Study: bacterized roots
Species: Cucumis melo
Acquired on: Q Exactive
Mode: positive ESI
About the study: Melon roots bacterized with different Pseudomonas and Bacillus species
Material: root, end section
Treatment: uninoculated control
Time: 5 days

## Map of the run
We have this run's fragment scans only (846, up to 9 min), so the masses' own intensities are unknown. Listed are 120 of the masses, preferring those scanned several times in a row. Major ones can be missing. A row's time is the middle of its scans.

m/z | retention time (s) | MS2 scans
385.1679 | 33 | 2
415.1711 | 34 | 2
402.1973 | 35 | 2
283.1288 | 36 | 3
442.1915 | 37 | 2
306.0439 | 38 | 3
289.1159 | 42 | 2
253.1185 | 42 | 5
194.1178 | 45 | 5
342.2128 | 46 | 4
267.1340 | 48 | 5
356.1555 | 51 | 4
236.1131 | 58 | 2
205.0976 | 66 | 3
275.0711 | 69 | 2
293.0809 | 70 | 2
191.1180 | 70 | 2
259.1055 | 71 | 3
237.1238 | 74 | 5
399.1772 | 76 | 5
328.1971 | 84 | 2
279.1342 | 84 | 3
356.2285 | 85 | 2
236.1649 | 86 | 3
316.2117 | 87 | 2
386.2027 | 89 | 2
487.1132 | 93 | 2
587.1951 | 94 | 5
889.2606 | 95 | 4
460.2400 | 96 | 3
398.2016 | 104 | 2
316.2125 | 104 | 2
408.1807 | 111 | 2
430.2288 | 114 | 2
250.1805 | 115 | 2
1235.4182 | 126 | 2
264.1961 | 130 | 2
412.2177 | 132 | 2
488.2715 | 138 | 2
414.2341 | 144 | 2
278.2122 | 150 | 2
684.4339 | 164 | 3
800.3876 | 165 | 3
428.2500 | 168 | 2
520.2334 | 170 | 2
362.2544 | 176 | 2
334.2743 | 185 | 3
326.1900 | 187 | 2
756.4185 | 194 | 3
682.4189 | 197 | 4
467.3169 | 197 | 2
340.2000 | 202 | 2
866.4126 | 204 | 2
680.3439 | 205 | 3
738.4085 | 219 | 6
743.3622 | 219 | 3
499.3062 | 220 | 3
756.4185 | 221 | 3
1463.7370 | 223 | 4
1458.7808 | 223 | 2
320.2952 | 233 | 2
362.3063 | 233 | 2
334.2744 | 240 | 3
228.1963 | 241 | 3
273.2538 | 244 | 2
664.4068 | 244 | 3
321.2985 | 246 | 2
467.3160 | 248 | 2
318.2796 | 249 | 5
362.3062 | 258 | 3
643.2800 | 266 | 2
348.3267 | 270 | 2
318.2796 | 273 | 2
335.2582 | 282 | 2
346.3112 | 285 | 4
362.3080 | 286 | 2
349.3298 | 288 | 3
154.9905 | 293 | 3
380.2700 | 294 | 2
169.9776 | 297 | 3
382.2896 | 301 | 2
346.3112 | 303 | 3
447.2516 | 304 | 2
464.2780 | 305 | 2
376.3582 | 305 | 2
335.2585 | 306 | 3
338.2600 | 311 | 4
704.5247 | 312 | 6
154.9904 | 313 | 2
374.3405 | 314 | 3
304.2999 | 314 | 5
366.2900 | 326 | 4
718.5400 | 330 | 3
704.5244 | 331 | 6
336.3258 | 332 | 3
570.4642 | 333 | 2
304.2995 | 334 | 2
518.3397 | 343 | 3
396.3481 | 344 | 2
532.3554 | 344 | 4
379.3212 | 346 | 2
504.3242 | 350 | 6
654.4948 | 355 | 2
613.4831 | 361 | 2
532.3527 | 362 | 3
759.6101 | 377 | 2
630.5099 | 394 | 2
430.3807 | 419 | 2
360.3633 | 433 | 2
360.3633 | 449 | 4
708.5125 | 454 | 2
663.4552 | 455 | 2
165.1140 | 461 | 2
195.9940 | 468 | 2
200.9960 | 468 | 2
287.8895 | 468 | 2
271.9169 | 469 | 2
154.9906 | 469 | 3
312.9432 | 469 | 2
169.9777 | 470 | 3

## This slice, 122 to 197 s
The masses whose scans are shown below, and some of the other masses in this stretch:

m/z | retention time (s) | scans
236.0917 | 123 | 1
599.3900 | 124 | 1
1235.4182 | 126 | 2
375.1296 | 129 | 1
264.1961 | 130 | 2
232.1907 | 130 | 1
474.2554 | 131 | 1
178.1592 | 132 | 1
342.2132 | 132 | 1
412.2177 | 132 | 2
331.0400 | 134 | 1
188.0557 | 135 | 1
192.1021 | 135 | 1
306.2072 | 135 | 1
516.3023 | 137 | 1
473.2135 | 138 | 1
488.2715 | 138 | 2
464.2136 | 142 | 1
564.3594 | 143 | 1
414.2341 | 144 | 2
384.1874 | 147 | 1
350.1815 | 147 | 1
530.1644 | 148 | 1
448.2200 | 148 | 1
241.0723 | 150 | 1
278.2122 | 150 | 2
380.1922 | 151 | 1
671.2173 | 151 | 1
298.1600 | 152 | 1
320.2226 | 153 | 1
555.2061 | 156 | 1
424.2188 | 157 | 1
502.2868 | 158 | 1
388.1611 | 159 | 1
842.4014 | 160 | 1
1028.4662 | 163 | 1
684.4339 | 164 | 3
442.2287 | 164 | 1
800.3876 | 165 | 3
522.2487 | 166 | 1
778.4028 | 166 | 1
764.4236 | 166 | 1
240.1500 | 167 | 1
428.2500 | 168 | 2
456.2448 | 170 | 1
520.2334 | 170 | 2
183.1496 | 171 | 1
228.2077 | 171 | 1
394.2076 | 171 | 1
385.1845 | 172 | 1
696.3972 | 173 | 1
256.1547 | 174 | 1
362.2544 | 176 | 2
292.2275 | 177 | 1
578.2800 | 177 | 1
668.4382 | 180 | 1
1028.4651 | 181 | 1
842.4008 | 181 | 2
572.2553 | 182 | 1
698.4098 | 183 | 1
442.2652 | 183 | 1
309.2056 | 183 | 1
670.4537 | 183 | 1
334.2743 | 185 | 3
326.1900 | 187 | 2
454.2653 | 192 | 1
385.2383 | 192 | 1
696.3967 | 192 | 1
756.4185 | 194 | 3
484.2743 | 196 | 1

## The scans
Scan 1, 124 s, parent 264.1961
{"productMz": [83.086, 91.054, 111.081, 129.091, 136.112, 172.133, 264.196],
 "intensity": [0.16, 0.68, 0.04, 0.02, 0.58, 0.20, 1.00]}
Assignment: Fragment formulas: 136.112 C9H14N+, 91.054 C7H7+. The ion is C16H26NO2+. Confidence 0.99.

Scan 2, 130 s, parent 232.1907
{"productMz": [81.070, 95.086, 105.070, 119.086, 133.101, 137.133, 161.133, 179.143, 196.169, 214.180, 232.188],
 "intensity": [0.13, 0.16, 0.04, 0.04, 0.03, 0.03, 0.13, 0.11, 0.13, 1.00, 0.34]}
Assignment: Ion C12H26NO3+, likely [M+H]+ of C12H25NO3; structure open. Confidence 0.86.

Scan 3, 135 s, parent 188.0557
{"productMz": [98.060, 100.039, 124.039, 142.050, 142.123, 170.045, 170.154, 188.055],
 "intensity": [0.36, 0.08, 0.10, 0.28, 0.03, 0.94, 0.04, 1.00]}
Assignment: Fragments: 170.045 C7H8NO4+, 142.050 C6H8NO3+, 124.039 C6H6NO2+, 100.039 C4H6NO2+, 98.060 C5H8NO+. The ion is C7H10NO5+. Confidence 1.00.

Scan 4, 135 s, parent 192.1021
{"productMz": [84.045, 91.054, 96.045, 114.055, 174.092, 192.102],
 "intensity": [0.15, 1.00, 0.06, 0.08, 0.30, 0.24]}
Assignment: The ion is C11H14NO2+. May be an in-source fragment. Confidence 1.00.

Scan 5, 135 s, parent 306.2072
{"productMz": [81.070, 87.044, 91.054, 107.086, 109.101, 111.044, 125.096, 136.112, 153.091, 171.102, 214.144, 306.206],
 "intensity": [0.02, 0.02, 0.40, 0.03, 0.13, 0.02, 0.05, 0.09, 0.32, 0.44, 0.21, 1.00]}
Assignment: The ion is C18H28NO3+. Confidence 0.99.

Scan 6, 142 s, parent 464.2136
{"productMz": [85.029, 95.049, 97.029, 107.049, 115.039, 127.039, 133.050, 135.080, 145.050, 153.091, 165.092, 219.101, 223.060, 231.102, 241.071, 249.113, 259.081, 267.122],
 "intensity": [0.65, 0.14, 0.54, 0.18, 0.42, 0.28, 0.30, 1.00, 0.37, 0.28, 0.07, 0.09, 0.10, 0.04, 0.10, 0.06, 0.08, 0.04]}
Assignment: Fragments: 135.080 C9H11O+, 115.039 C5H7O3+, 97.029 C5H5O2+, 85.029 C4H5O2+. Ion C20H34NO11+, likely [M+NH4]+ of C20H30O11; structure open. Confidence 0.99.

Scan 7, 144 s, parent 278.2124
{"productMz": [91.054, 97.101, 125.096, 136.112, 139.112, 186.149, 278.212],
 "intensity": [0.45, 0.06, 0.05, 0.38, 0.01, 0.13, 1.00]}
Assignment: Fragment formulas: 186.149 C10H20NO2+, 136.112 C9H14N+, 125.096 C8H13O+, 97.101 C7H13+, 91.054 C7H7+. The ion is C17H28NO2+. Confidence 1.00.

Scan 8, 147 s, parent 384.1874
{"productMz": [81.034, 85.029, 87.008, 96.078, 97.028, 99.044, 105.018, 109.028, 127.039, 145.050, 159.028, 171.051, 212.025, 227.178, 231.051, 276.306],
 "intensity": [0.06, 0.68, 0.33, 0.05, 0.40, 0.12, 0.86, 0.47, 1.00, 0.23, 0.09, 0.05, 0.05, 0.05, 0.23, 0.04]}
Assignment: Ion C15H30NO10+, likely [M+NH4]+ of C15H26O10; structure open. Confidence 0.99. Class: Organooxygen compounds.
Chance of each structure for C15H26O10 [M+NH4]+: CCCCOCCOC1OC(COC(=O)CC(=O)O)C(O)C(O)C1O (in silico) 0.19 | other 0.81

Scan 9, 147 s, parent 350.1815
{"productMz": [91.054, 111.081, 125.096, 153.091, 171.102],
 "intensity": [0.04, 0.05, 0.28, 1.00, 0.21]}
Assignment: Ion C15H28NO8+, likely [M+NH4]+ of C15H24O8; structure open. Confidence 0.98.

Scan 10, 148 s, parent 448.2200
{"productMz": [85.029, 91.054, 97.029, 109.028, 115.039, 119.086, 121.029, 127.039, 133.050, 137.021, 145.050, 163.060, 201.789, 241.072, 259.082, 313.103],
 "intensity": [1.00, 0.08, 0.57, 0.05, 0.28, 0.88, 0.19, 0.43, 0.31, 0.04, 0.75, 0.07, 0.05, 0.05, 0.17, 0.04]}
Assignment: Fragments: 145.050 C6H9O4+, 119.086 C9H11+, 85.029 C4H5O2+. Ion C20H34NO10+, likely [M+NH4]+ of C20H30O10; structure open. Confidence 1.00.
Chance of each structure for C20H30O10 [M+NH4]+: CC(COC1OC(COC2OCC(O)C(O)C2O)C(O)C(O)C1O)c1ccccc1 (in silico) 0.09 | OC1COC(OCC2OC(OCCCc3ccccc3)C(O)C(O)C2O)C(O)C1O (in silico) 0.03 | other 0.88

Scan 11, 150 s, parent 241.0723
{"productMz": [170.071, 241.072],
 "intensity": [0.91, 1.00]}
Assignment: Ion C12H9N4O2+, likely [M+H]+ of C12H8N4O2; structure open. Confidence 0.92.
Chance of each structure for C12H8N4O2 [M+H]+: 1-phenyllumazine, O=c1[nH]c(=O)n(-c2ccccc2)c2nccnc12 0.13 | O=c1[nH]nc2ccc(n[nH]c1=O)c1ccccc21 0.04 | other 0.83

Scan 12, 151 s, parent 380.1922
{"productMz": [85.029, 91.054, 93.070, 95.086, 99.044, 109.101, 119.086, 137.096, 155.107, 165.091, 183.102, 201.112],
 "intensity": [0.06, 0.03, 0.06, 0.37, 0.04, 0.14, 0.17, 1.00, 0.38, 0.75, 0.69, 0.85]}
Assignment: Ion C16H30NO9+, likely [M+NH4]+ of C16H26O9; structure open. Confidence 0.98.

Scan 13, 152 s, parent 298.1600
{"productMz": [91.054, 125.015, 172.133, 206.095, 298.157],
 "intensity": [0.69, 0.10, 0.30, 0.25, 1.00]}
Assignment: Fragments with one fitting formula: 172.133 C9H18NO2+, 91.054 C7H7+. Commonly read as 91.054 (benzyl or tropylium), though other structures fit.

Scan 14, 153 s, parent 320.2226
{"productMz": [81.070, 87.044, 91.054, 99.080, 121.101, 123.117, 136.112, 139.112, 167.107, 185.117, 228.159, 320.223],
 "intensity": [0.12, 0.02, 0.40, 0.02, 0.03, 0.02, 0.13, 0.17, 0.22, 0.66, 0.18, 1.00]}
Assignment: Peaks explained: 228.159 C12H22NO3+, 185.117 C10H17O3+, 167.107 C10H15O2+, 91.054 C7H7+. The ion is C19H30NO3+. Confidence 1.00.

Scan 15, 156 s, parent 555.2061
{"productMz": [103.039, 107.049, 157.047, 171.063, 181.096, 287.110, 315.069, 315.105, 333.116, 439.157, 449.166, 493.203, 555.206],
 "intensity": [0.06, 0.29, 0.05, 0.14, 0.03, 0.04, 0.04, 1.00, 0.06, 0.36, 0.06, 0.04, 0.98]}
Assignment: Assigned product ions: 439.157 C19H28NaO10+, 315.105 C12H20NaO8+, 171.063 C6H12NaO4+, 107.049 C7H7O+. Ion C24H36NaO13+, likely [M+Na]+ of C24H36O13; structure open. Confidence 0.95.

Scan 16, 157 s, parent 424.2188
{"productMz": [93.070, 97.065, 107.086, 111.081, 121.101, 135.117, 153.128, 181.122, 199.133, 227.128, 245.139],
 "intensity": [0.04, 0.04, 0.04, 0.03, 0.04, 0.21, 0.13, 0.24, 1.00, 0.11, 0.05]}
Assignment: Ion C18H34NO10+, likely [M+NH4]+ of C18H30O10; structure open. Confidence 0.92. Class: Fatty Acyls.

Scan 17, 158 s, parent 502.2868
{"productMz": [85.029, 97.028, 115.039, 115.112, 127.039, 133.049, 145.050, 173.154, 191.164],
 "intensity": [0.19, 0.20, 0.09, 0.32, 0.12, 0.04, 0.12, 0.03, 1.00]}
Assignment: Assigned ions: 191.164 C10H23O3+, 115.112 C7H15O+. Ion C21H44NO12+, likely [M+NH4]+ of C21H40O12; structure open. Confidence 0.95.

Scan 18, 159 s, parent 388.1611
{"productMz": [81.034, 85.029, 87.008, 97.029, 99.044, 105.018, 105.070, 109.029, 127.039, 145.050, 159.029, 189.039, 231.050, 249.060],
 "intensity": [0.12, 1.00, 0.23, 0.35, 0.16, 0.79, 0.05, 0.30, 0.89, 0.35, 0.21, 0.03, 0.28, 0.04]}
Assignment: Ion C17H26NO9+, likely [M+NH4]+ of C17H22O9; structure open. Confidence 0.99. Class: Organooxygen compounds.
Chance of each structure for C17H22O9 [M+NH4]+: O=C(O)CC(=O)OCC1OC(OCCc2ccccc2)C(O)C(O)C1O (in silico) 0.15 | other 0.85

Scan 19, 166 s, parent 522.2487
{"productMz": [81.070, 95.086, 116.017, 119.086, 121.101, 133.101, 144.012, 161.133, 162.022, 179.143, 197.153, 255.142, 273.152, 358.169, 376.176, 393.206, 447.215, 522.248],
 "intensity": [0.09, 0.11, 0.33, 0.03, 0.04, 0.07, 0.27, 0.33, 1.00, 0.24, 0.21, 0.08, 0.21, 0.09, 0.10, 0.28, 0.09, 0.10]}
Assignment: Ion C22H40N3O9S+, likely [M+H]+ of C22H39N3O9S; structure open. Confidence 0.99.
Chance of each structure for C22H39N3O9S [M+H]+: NC(CCC(=O)NC(CSC(CCCCCCCCCO)CC(=O)O)C(=O)NCC(=O)O)C(=O)O (in silico) 0.17 | other 0.83

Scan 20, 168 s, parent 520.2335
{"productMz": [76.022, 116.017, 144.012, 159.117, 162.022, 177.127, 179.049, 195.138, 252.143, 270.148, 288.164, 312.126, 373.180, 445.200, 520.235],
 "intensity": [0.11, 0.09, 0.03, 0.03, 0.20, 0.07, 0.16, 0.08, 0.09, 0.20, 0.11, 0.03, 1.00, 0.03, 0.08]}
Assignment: Ion C22H38N3O9S+, likely [M+H]+ of C22H37N3O9S; structure open. Confidence 0.92. Class: Carboxylic acids and derivatives.

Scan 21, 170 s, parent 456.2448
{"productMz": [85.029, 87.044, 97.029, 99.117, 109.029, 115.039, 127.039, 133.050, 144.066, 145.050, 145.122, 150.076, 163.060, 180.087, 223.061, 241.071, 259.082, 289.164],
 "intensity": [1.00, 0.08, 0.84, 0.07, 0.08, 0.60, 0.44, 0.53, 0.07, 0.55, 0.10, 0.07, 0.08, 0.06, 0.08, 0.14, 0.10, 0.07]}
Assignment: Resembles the [M+NH4]+ spectrum of 3-Hexenylvicianoside (CCC=CCCOC1OC(COC2OCC(O)C(O)C2O)C(O)C(O)C1O, m/z 412.2177); the precursor differs by +C2H4O. (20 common, 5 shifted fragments) Formula C19H34O11, [M+NH4]+. The link is tentative.

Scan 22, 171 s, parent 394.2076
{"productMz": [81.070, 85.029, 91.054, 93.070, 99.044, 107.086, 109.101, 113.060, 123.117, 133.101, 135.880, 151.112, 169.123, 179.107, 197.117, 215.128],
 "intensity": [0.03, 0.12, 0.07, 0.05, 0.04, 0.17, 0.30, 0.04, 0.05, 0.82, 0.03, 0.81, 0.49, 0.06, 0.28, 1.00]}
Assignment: Ion C17H32NO9+, likely [M+NH4]+ of C17H28O9; structure open. Confidence 0.96.

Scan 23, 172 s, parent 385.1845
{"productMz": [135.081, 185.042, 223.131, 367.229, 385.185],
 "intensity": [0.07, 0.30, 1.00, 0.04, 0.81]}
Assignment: Mass differences fit C6H10O5 to 223.131. Fragments with one fitting formula: 135.081 C9H11O+. Tentative formulas, best first: C17H30NaO8+ 0.14.

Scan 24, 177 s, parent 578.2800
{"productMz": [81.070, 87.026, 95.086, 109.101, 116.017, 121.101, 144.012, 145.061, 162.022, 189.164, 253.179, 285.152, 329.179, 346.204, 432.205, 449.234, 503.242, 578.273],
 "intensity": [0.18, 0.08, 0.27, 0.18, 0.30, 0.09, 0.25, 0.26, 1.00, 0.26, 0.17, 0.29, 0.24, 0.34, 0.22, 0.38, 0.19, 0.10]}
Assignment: Fragments with one fitting formula: 145.061 C5H9N2O3+, 121.101 C9H13+, 109.101 C8H13+, 95.086 C7H11+, 81.070 C6H9+.

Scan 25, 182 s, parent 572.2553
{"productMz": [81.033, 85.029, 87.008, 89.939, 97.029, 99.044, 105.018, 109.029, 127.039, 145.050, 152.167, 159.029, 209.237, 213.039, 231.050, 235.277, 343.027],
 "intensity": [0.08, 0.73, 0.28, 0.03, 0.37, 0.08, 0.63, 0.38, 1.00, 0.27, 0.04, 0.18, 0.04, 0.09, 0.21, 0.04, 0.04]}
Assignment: Ion C23H42NO15+, likely [M+NH4]+ of C23H38O15; structure open. Confidence 0.99.

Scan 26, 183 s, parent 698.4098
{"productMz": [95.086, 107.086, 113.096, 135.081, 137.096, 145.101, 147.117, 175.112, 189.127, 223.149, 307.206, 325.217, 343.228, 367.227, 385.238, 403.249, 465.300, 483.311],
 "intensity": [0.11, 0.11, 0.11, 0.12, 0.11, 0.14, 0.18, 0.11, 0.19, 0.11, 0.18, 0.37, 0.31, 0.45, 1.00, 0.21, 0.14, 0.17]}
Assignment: Ion C36H60NO12+, likely [M+NH4]+ of C36H56O12; structure open. Confidence 1.00. Class: Steroids and steroid derivatives.
Chance of each structure for C36H56O12 [M+NH4]+: CC(C)(O)C=CC(O)C(C)(O)C1C(O)CC2(C)C3CC=C4C(CC(OC5OC(CO)C(O)C(O)C5O)C(=O)C4(C)C)C3(C)C(=O)CC12C (in silico) 0.11 | CC1(C)C(=O)C(OC2OC(CO)C(O)C(O)C2O)CC2C1=CCC1C2(C)C(=O)CC2(C)C(C3(C)OC(C(C)(C)O)CC3O)C(O)CC12C 0.06 | CC(=CC1CC(C)(O)C2C(CC3(C)C4C(O)C=C5C(CC(OC6OC(CO)C(O)C(O)C6O)C(O)C5(C)C)C4(C)C(=O)CC23C)O1)CO 0.04 | other 0.79

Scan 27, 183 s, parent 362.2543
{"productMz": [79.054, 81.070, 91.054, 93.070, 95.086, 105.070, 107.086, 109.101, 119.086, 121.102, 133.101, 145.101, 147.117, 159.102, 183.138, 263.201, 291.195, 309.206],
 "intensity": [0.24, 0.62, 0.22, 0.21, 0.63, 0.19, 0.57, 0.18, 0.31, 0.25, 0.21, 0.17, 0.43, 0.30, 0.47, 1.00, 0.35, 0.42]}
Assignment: Ion C18H36NO6+, likely [M+NH4]+ of C18H32O6; structure open. Confidence 0.99.

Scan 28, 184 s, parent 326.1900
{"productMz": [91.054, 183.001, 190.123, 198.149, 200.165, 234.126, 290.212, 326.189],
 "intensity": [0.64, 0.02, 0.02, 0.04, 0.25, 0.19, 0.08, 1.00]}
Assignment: Fragments with one fitting formula: 91.054 C7H7+. Commonly read as 91.054 (benzyl or tropylium), though other structures fit. Tentative formulas, best first: C16H28N3O2S+ 0.42.

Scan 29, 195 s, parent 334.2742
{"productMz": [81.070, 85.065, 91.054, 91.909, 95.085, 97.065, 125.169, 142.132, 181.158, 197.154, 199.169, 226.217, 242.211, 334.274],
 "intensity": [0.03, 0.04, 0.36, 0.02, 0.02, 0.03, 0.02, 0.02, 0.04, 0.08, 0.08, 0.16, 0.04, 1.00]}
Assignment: Assigned ions: 242.211 C14H28NO2+, 226.217 C14H28NO+, 199.169 C12H23O2+, 197.154 C12H21O2+, 181.158 C12H21O+, 91.054 C7H7+. The ion is C21H36NO2+. Confidence 0.99.

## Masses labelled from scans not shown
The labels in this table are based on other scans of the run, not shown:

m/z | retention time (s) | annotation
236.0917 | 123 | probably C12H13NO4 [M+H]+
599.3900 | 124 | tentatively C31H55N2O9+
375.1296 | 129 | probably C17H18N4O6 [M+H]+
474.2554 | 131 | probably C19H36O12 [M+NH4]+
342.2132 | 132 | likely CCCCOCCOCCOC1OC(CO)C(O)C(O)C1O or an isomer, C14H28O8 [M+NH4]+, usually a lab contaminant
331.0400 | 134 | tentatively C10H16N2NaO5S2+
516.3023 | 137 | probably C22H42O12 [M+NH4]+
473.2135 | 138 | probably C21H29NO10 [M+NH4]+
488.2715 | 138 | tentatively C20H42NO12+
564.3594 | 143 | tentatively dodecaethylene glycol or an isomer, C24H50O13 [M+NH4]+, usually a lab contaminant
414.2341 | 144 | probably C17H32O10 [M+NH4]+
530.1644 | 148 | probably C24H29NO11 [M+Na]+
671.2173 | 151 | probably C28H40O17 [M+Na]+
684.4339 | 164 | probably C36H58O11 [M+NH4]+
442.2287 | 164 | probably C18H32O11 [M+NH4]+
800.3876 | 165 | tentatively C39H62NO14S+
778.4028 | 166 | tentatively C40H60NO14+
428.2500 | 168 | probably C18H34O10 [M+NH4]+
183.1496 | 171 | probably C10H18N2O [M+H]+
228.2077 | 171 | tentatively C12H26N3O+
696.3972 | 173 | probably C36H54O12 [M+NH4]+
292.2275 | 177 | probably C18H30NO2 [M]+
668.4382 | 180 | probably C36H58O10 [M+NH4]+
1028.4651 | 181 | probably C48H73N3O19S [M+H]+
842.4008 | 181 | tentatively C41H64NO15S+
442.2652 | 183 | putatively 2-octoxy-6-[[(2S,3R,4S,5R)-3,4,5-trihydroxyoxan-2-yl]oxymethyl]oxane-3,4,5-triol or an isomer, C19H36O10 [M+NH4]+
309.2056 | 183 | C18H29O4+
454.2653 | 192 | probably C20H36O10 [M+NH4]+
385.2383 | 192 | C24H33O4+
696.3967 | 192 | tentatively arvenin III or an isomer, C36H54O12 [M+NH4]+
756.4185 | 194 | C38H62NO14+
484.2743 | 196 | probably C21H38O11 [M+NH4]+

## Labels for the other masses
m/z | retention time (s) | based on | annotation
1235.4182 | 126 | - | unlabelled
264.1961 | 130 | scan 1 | C16H26NO2+
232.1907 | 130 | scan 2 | probably C12H25NO3 [M+H]+
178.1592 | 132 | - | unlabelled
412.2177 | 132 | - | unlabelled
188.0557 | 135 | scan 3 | C7H10NO5+
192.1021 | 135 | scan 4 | C11H14NO2+
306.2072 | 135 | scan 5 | C18H28NO3+
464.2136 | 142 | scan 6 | probably C20H30O11 [M+NH4]+
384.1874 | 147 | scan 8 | probably C15H26O10 [M+NH4]+
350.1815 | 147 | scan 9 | probably C15H24O8 [M+NH4]+
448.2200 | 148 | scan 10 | probably C20H30O10 [M+NH4]+
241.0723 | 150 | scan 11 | probably C12H8N4O2 [M+H]+
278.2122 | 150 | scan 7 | C17H28NO2+
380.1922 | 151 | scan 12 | probably C16H26O9 [M+NH4]+
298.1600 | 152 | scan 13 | unlabelled
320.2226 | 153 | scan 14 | C19H30NO3+
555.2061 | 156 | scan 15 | probably C24H36O13 [M+Na]+
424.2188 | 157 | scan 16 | probably C18H30O10 [M+NH4]+
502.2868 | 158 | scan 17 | probably C21H40O12 [M+NH4]+
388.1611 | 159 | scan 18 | probably C17H22O9 [M+NH4]+
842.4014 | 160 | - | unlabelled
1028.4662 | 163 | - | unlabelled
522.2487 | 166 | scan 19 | probably C22H39N3O9S [M+H]+
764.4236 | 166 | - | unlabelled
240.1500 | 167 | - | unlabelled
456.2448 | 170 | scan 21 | probably C19H34O11 [M+NH4]+
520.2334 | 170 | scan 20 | probably C22H37N3O9S [M+H]+
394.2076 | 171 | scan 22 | probably C17H28O9 [M+NH4]+
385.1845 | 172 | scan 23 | unlabelled
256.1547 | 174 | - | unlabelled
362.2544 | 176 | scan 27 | probably C18H32O6 [M+NH4]+
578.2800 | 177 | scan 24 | unlabelled
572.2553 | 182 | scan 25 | probably C23H38O15 [M+NH4]+
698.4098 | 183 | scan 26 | probably C36H56O12 [M+NH4]+
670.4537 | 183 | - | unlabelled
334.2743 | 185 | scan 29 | C21H36NO2+
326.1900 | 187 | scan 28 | unlabelled